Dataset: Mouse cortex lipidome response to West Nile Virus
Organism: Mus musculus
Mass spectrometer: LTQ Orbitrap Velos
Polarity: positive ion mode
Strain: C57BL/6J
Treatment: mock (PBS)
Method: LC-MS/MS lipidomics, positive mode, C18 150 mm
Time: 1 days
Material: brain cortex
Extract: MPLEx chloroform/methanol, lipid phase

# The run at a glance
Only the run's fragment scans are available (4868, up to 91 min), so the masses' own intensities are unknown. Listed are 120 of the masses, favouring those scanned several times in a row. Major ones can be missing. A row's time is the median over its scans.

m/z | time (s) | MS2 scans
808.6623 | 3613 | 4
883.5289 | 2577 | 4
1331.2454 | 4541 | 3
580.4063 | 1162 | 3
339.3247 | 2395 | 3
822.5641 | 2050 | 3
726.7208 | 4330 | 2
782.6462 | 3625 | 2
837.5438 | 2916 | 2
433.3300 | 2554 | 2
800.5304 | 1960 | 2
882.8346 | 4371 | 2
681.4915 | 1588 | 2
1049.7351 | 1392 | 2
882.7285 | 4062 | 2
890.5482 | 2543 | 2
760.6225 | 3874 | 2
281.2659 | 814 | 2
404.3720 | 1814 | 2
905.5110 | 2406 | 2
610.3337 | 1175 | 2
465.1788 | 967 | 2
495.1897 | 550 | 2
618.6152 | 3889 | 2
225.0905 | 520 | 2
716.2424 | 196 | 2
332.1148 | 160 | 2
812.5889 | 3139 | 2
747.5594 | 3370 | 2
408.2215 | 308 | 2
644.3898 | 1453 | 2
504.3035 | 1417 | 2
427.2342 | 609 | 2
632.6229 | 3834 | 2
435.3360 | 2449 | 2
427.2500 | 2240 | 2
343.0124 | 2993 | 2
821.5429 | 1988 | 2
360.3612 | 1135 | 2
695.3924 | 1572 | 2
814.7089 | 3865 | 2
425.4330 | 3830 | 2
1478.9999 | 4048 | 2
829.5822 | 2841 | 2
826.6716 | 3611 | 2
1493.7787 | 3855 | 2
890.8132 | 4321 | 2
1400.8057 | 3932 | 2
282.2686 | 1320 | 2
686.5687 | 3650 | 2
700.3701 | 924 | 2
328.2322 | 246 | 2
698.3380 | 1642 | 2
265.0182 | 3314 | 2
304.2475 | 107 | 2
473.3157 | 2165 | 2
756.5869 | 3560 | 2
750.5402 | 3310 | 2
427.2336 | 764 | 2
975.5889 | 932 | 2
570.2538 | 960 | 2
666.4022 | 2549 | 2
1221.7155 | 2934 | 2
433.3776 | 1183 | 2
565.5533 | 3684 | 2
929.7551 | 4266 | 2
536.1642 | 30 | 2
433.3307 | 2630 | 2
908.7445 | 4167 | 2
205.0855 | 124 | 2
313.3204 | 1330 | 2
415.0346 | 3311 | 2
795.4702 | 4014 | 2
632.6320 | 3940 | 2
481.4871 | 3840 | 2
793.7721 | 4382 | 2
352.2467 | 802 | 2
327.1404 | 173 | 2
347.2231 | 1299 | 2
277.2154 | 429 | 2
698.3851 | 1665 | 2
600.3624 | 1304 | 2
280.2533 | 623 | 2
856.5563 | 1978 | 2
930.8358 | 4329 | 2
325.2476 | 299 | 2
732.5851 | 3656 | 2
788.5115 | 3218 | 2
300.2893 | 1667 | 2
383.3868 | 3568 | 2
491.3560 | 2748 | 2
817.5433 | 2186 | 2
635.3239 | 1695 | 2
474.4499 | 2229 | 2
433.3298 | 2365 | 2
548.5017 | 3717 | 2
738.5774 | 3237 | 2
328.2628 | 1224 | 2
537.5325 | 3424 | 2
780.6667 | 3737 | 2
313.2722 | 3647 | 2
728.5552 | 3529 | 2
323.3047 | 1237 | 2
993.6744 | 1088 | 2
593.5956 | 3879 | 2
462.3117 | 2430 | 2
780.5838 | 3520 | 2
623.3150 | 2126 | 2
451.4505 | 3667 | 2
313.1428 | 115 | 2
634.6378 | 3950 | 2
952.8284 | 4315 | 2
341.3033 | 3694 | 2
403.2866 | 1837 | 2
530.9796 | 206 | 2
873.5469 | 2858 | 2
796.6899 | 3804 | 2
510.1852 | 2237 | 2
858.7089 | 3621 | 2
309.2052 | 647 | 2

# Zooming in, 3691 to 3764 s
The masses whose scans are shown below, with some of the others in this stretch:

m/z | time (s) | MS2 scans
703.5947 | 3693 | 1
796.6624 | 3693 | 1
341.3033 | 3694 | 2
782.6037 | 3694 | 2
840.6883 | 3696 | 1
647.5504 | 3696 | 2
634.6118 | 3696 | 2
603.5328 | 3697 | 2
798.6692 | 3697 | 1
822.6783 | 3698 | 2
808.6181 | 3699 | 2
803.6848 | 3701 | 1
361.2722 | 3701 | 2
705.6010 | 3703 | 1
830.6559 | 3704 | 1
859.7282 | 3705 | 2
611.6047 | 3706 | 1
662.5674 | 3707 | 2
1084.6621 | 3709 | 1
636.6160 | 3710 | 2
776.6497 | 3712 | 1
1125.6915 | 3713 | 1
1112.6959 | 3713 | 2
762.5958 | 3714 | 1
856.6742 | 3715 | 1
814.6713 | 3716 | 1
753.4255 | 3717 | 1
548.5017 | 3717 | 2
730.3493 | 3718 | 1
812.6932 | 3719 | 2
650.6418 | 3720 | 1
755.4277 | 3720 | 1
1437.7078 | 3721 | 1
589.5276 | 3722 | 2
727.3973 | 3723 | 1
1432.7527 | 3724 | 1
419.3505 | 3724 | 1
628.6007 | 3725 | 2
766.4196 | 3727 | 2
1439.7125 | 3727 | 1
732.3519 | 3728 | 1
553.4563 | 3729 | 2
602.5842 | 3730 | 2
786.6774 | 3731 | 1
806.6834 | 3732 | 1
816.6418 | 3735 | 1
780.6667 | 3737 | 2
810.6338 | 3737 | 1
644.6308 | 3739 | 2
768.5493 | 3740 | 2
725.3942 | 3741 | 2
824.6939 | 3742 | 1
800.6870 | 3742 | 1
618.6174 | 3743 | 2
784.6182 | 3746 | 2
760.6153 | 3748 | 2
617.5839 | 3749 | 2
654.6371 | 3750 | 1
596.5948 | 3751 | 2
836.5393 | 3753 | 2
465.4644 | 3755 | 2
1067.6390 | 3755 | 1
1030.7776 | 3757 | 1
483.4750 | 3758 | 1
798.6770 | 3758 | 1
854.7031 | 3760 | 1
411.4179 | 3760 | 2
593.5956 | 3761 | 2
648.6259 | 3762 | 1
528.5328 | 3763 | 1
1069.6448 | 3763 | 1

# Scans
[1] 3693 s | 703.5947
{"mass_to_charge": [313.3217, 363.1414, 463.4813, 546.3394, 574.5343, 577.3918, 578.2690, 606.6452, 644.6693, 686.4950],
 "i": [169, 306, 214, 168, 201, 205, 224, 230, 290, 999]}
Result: Tentative composition C43H79N2O5+. This ion alone may not settle the call.

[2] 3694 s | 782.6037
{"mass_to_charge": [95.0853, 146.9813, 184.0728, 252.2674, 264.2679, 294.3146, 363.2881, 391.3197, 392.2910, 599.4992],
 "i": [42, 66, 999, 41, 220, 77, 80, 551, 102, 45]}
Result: Tentative composition C45H85NO7P+. (p = 0.77).
Fragment ions: 392.2910 C20H43NO4P+ | 391.3197 C25H43O3+ | 363.2881 C23H39O3+ | 294.3146 C20H40N+ | 264.2679 C18H34N+ | 252.2674 C17H34N+ | 184.0728 C5H15NO4P+ | 95.0853 C7H11+

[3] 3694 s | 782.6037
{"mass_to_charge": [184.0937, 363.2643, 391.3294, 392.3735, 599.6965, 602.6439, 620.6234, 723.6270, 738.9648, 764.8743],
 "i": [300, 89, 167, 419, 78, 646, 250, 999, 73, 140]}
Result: Tentative composition C45H85NO7P+. Much of the strong signal is not assigned to this ion.

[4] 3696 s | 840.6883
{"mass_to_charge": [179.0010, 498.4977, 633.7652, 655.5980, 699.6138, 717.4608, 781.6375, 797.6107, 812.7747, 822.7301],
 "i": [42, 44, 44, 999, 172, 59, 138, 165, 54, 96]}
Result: Tentative composition C49H94NO9+. This ion alone may not settle the call.

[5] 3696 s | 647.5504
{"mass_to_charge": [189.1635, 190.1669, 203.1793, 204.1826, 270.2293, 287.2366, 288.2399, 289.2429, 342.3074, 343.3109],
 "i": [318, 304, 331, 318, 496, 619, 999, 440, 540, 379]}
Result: No confident match or formula.

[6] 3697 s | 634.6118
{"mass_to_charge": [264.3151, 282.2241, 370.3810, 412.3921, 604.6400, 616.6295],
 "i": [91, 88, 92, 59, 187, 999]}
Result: The ion is C41H80NO3+. A better scan would help confirm this. Much of the strong signal is not assigned to this ion.

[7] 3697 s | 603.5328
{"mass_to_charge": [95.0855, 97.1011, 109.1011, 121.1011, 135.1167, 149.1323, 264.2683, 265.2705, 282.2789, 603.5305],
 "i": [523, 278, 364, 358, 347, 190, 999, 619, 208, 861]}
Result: Tentative composition C39H71O4+. A better scan would help confirm this. (p = 0.78).
Fragment ions: 603.5305 precursor | 149.1323 C11H17+ | 135.1167 C10H15+ | 121.1011 C9H13+ | 109.1011 C8H13+ | 97.1011 C7H13+ | 95.0855 C7H11+

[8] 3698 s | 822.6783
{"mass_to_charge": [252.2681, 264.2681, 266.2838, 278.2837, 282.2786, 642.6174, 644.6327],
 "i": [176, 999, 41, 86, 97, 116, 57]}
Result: Level 3: HexCer 18:1;O2/25:2 | C49H91NO8 | [M+H]+.
Fragment ions: 644.6327 C43H82NO2+ | 642.6174 C43H80NO2+ | 282.2786 C18H36NO+ | 278.2837 C19H36N+ | 266.2838 C18H36N+ | 264.2681 C18H34N+ | 252.2681 C17H34N+

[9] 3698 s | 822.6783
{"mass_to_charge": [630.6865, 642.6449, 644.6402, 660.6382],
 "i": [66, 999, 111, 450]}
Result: The ion is C49H92NO8+. A better scan would help confirm this.

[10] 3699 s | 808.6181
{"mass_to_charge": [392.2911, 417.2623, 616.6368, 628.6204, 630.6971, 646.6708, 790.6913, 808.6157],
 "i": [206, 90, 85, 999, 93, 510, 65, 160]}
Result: Tentative composition C47H87NO7P+. A better scan would help confirm this. (p = 0.79).
Fragment ions: 808.6157 precursor | 628.6204 C39H82NO4+ | 616.6368 C42H82NO+ | 392.2911 C20H43NO4P+

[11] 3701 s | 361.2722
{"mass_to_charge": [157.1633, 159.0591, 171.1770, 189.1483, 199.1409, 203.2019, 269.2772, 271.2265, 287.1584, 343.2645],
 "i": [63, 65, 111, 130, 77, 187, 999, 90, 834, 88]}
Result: Tentative composition C23H37O3+. Much of the strong signal is not assigned to this ion.

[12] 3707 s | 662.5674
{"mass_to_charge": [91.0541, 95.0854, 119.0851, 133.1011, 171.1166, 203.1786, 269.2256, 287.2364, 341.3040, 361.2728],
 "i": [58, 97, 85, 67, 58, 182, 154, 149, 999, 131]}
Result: DG 18:0_20:4, C41H72O5, [M+NH4]+ (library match).
Fragment ions: 361.2728 C23H37O3+ | 341.3040 C21H41O3+ | 287.2364 C20H31O+ | 269.2256 C20H29+ | 203.1786 C15H23+ | 171.1166 C13H15+ | 133.1011 C10H13+ | 119.0851 C9H11+ | 95.0854 C7H11+ | 91.0541 C7H7+

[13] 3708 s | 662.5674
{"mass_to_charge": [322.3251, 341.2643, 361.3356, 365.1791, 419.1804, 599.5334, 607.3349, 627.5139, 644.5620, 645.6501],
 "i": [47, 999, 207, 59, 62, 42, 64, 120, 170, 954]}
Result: The ion is C41H76NO5+. A better scan would help confirm this. Much of the strong signal is not assigned to this ion.

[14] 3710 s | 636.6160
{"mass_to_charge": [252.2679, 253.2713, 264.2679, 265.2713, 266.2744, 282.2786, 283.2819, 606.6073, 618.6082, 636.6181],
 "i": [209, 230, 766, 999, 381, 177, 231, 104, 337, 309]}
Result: Tentative composition C41H80NO3+. The selected precursor is its M+2 isotope peak.

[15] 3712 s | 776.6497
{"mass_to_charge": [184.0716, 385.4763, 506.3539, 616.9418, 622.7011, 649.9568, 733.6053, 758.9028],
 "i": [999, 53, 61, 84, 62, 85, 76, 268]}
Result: [M+H]+ of PC O-36:0, C44H90NO7P (rule-based lipid annotation).

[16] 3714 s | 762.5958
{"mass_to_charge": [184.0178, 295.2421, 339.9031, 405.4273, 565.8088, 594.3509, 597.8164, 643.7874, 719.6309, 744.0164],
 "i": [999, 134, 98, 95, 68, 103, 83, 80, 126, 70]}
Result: Tentative composition C42H85NO8P+.

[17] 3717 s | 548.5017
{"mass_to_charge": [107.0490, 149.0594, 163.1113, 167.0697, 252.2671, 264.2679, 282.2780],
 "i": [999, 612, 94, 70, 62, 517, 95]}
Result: Level 3: Cer 18:1;O2/17:2 | C35H65NO3 | [M+H]+.
Fragment ions: 282.2780 C18H36NO+ | 264.2679 C18H34N+ | 252.2671 C17H34N+ | 167.0697 C9H11O3+ | 163.1113 C11H15O+ | 149.0594 C9H9O2+ | 107.0490 C7H7O+

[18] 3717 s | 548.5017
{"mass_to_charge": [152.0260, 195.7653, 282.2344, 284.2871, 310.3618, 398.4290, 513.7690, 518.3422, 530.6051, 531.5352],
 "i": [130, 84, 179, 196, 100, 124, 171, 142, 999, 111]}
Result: Tentative composition C35H66NO3+. A better scan would help confirm this.

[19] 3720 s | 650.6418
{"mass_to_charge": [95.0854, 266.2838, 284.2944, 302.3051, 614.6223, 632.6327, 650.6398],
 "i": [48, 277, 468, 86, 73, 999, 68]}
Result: The ion is C42H84NO3+. (p = 1.00).
Fragment ions: 650.6398 precursor | 632.6327 C42H82NO2+ (H2O lost) | 614.6223 C42H80NO+ (2 H2O lost) | 302.3051 C18H40NO2+ | 284.2944 C18H38NO+ | 266.2838 C18H36N+ | 95.0854 C7H11+

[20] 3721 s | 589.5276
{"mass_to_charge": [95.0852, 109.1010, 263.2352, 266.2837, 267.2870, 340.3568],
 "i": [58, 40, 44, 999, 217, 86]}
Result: Tentative composition C37H69N2O3+. This ion alone may not settle the call. (p = 0.50).
Fragment ions: 340.3568 C22H46NO+ | 266.2837 C18H36N+ | 263.2352 C18H31O+ | 109.1010 C8H13+ | 95.0852 C7H11+

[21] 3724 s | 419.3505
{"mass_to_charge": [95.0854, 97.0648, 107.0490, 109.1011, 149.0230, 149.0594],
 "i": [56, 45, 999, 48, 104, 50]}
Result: C27H47O3+; most likely C27H46O3 as [M+H]+. No structure assigned. (p = 0.97).
Fragment ions: 149.0594 C9H9O2+ | 109.1011 C8H13+ | 107.0490 C7H7O+ | 97.0648 C6H9O+ | 95.0854 C7H11+
Structure candidates for C27H46O3 [M+H]+, most likely first: octadecyl 3-(4-hydroxyphenyl)propanoate, CCCCCCCCCCCCCCCCCCOC(=O)CCc1ccc(O)cc1 0.33 | 21-(4-hydroxyphenyl)henicosanoic acid, O=C(O)CCCCCCCCCCCCCCCCCCCCc1ccc(O)cc1 0.03 | 3-(4-octadecoxyphenyl)propanoic acid, CCCCCCCCCCCCCCCCCCOc1ccc(CCC(=O)O)cc1 0.03 | other 0.61

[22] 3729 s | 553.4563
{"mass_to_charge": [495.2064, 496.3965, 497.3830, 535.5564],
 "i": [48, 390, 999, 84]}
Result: Tentative composition C35H62NaO3+. This ion alone may not settle the call.

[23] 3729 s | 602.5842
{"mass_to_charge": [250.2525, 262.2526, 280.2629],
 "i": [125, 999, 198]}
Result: The ion is C40H76NO2+. (p = 1.00).
Fragment ions: 280.2629 C18H34NO+ | 262.2526 C18H32N+ | 250.2525 C17H32N+

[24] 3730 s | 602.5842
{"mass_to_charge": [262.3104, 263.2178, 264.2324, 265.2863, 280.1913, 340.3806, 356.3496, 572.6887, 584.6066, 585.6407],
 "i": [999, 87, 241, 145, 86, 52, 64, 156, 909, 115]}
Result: The ion is C40H76NO2+. A better scan would help confirm this. Much of the strong signal is not assigned to this ion.

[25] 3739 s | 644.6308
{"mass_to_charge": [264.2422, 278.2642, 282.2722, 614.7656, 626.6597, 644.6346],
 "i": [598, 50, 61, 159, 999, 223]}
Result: The ion is C43H82NO2+. A better scan would help confirm this. Much of the strong signal is not assigned to this ion.

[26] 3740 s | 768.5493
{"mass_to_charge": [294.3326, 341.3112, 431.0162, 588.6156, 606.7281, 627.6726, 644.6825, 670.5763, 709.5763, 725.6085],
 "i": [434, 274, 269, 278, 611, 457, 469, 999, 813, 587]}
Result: Tentative composition C43H79NO8P+.

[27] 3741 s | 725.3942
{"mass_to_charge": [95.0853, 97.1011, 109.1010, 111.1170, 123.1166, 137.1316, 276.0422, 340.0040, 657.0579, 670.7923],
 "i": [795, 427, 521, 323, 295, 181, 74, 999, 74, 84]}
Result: Small ions: 137.1316 C10H17+, 123.1166 C9H15+, 111.1170 C8H15+, 109.1010 C8H13+, 97.1011 C7H13+, 95.0853 C7H11+.

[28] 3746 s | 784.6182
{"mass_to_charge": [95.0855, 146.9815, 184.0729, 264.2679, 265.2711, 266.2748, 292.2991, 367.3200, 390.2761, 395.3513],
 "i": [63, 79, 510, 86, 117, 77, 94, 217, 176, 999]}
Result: C45H87NO7P+; most likely C45H86NO7P as [M+H]+. No structure assigned. (p = 0.97).
Fragment ions: 395.3513 C25H47O3+ | 390.2761 C20H41NO4P+ | 367.3200 C23H43O3+ | 292.2991 C20H38N+ | 264.2679 C18H34N+ | 184.0729 C5H15NO4P+ | 95.0855 C7H11+

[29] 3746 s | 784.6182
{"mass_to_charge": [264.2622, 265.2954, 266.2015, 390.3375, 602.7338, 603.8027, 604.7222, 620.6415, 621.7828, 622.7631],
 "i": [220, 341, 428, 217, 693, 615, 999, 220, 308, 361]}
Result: The ion is C45H87NO7P+. A better scan would help confirm this. Much of the strong signal is not assigned to this ion.

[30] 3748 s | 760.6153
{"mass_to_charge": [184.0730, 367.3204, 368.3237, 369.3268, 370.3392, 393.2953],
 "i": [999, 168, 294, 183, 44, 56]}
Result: Lipid: PC O-35:1 (C43H86NO7P, [M+H]+).
Fragment ions: 367.3204 C23H43O3+ | 184.0730 C5H15NO4P+

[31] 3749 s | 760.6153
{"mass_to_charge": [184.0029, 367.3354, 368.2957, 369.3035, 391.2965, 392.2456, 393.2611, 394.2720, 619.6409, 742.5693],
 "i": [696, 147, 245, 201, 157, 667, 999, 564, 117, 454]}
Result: Tentative composition C43H87NO7P+. A better scan would help confirm this.

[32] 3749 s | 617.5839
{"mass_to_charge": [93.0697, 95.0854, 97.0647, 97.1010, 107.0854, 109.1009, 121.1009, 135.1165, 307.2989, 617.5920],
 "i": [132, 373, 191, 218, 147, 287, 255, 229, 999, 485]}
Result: C41H77O3+ fits the precursor's mass; [M+H]+ of C41H76O3. Structure not assigned.
Fragment ions: 617.5920 precursor | 307.2989 C21H39O+ | 135.1165 C10H15+ | 121.1009 C9H13+ | 109.1009 C8H13+ | 107.0854 C8H11+ | 97.1010 C7H13+ | 97.0647 C6H9O+ | 95.0854 C7H11+ | 93.0697 C7H9+

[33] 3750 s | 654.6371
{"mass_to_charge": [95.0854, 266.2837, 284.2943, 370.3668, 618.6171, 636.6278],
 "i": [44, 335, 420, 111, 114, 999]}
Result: C41H84NO4+; most likely C41H83NO4 as [M+H]+. No structure assigned. (p = 1.00).
Fragment ions: 636.6278 C41H82NO3+ (H2O lost) | 618.6171 C41H80NO2+ (2 H2O lost) | 370.3668 C23H48NO2+ | 284.2943 C18H38NO+ | 266.2837 C18H36N+ | 95.0854 C7H11+

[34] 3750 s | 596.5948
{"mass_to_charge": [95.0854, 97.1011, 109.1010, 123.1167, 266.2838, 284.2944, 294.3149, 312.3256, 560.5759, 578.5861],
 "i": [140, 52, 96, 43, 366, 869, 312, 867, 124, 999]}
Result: A weak lead: Cer 38:0;O2, C38H77NO3, [M+H]+. (p = 0.59).
Fragment ions: 578.5861 C38H76NO2+ (H2O lost) | 560.5759 C38H74NO+ (2 H2O lost) | 312.3256 C20H42NO+ | 294.3149 C20H40N+ | 284.2944 C18H38NO+ | 266.2838 C18H36N+ | 123.1167 C9H15+ | 109.1010 C8H13+ | 97.1011 C7H13+ | 95.0854 C7H11+

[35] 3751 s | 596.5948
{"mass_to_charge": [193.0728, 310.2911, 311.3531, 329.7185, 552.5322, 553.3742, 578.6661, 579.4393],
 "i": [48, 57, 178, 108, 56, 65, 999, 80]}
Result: The ion is C38H78NO3+. A better scan would help confirm this. Much of the strong signal is not assigned to this ion.

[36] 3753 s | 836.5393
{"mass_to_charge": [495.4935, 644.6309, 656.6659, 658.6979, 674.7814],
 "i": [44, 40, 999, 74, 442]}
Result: Tentative composition C46H79NO10P+. A better scan would help confirm this.

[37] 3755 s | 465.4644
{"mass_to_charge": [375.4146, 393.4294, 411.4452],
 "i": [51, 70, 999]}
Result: Tentative composition C31H61O2+. This ion alone may not settle the call. Much of the strong signal is not assigned to this ion.

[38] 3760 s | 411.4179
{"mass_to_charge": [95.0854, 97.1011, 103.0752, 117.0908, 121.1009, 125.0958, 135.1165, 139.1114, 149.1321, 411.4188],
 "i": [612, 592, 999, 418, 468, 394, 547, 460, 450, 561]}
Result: C27H55O2+; most likely C27H54O2 as [M+H]+. No structure assigned. (p = 0.91). Likely class: Fatty Acyls.
Fragment ions: 411.4188 precursor | 149.1321 C11H17+ | 139.1114 C9H15O+ | 135.1165 C10H15+ | 125.0958 C8H13O+ | 121.1009 C9H13+ | 117.0908 C6H13O2+ | 103.0752 C5H11O2+ | 97.1011 C7H13+ | 95.0854 C7H11+
Structure candidates for C27H54O2 [M+H]+, most likely first: Methyl hexacosanoate, CCCCCCCCCCCCCCCCCCCCCCCCCC(=O)OC 0.33 | 3-methylbutyl docosanoate, CCCCCCCCCCCCCCCCCCCCCC(=O)OCCC(C)C 0.03 | other 0.64

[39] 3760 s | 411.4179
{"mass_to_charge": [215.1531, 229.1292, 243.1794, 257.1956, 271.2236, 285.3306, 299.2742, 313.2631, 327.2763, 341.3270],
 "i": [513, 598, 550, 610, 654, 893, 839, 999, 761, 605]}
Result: Tentative composition C27H55O2+. A better scan would help confirm this. Much of the strong signal is not assigned to this ion.

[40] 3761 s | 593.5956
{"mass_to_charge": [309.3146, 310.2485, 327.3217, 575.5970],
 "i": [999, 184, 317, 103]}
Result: Tentative composition C38H77N2O2+. (p = 0.59).
Fragment ions: 309.3146 C21H41O+

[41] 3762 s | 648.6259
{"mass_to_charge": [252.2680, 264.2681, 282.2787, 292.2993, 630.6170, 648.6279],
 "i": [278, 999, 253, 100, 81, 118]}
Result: Fragments are those of a ceramide. Mass fits Cer 18:1;O2/24:1, C42H81NO3, as [M+H]+.
Fragment ions: 648.6279 precursor | 630.6170 C42H80NO2+ (H2O lost) | 292.2993 C20H38N+ | 282.2787 C18H36NO+ | 264.2681 C18H34N+ | 252.2680 C17H34N+

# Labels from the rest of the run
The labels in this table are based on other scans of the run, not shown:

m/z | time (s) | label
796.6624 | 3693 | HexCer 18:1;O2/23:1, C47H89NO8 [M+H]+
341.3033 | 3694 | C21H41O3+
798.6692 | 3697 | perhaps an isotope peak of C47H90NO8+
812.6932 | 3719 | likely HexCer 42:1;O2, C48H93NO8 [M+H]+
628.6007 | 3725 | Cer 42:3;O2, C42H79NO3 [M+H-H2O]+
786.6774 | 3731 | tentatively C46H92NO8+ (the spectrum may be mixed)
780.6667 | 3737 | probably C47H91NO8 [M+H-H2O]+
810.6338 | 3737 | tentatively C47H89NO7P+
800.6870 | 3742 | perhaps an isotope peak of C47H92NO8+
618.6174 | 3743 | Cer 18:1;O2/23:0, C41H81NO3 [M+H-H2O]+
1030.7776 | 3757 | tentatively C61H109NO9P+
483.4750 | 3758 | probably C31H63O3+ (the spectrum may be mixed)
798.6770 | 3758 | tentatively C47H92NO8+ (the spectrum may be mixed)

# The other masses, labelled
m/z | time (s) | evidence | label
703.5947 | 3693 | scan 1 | tentatively C43H79N2O5+
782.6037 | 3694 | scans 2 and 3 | tentatively C45H85NO7P+
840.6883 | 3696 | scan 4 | tentatively C49H94NO9+
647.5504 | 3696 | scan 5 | unassigned
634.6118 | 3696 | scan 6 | probably C41H80NO3+ (the spectrum may be mixed)
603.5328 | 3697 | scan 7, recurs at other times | tentatively C39H71O4+ (perhaps background, or a peak's tail)
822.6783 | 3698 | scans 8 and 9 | HexCer 18:1;O2/25:2, C49H91NO8 [M+H]+
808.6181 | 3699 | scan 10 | tentatively C47H87NO7P+
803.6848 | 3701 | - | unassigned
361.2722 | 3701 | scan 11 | tentatively C23H37O3+ (the spectrum may be mixed)
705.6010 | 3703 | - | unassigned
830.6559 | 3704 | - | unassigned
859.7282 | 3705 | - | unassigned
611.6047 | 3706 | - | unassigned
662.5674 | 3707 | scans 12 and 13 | putatively DG 18:0_20:4, C41H72O5 [M+NH4]+
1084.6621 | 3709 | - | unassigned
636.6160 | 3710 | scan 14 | perhaps an isotope peak of C41H80NO3+
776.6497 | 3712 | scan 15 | PC O-36:0, C44H90NO7P [M+H]+
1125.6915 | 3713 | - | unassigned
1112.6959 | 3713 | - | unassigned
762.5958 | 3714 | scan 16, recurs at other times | tentatively C42H85NO8P+ (perhaps background, or a peak's tail)
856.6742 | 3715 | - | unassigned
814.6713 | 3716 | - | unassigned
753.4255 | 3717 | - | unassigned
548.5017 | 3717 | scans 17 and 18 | Cer 18:1;O2/17:2, C35H65NO3 [M+H]+
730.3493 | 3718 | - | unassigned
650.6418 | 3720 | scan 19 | C42H84NO3+
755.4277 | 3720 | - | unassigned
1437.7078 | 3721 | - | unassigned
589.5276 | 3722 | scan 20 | tentatively C37H69N2O3+
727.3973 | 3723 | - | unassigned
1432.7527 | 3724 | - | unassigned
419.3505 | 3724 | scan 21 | probably C27H46O3 [M+H]+
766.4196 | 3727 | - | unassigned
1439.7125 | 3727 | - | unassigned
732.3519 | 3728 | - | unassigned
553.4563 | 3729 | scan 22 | tentatively C35H62NaO3+
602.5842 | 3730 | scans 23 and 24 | C40H76NO2+
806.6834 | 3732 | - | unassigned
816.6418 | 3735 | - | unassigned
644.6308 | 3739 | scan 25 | probably C43H82NO2+ (the spectrum may be mixed)
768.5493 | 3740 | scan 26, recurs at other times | tentatively C43H79NO8P+ (perhaps background, or a peak's tail)
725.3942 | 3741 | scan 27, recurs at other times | unassigned (perhaps background, or a peak's tail)
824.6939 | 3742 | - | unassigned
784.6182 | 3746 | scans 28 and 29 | probably C45H86NO7P [M+H]+
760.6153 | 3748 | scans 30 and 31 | PC O-35:1, C43H86NO7P [M+H]+
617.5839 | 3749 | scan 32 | probably C41H76O3 [M+H]+
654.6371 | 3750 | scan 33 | probably C41H83NO4 [M+H]+
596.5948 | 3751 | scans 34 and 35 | tentatively Cer 38:0;O2, C38H77NO3 [M+H]+
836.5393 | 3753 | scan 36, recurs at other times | tentatively C46H79NO10P+ (perhaps background, or a peak's tail)
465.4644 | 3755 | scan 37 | tentatively C31H61O2+ (the spectrum may be mixed)
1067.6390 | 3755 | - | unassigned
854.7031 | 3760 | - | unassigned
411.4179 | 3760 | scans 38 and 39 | probably C27H54O2 [M+H]+
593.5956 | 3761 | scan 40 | tentatively C38H77N2O2+
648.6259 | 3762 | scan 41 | Cer 18:1;O2/24:1, C42H81NO3 [M+H]+
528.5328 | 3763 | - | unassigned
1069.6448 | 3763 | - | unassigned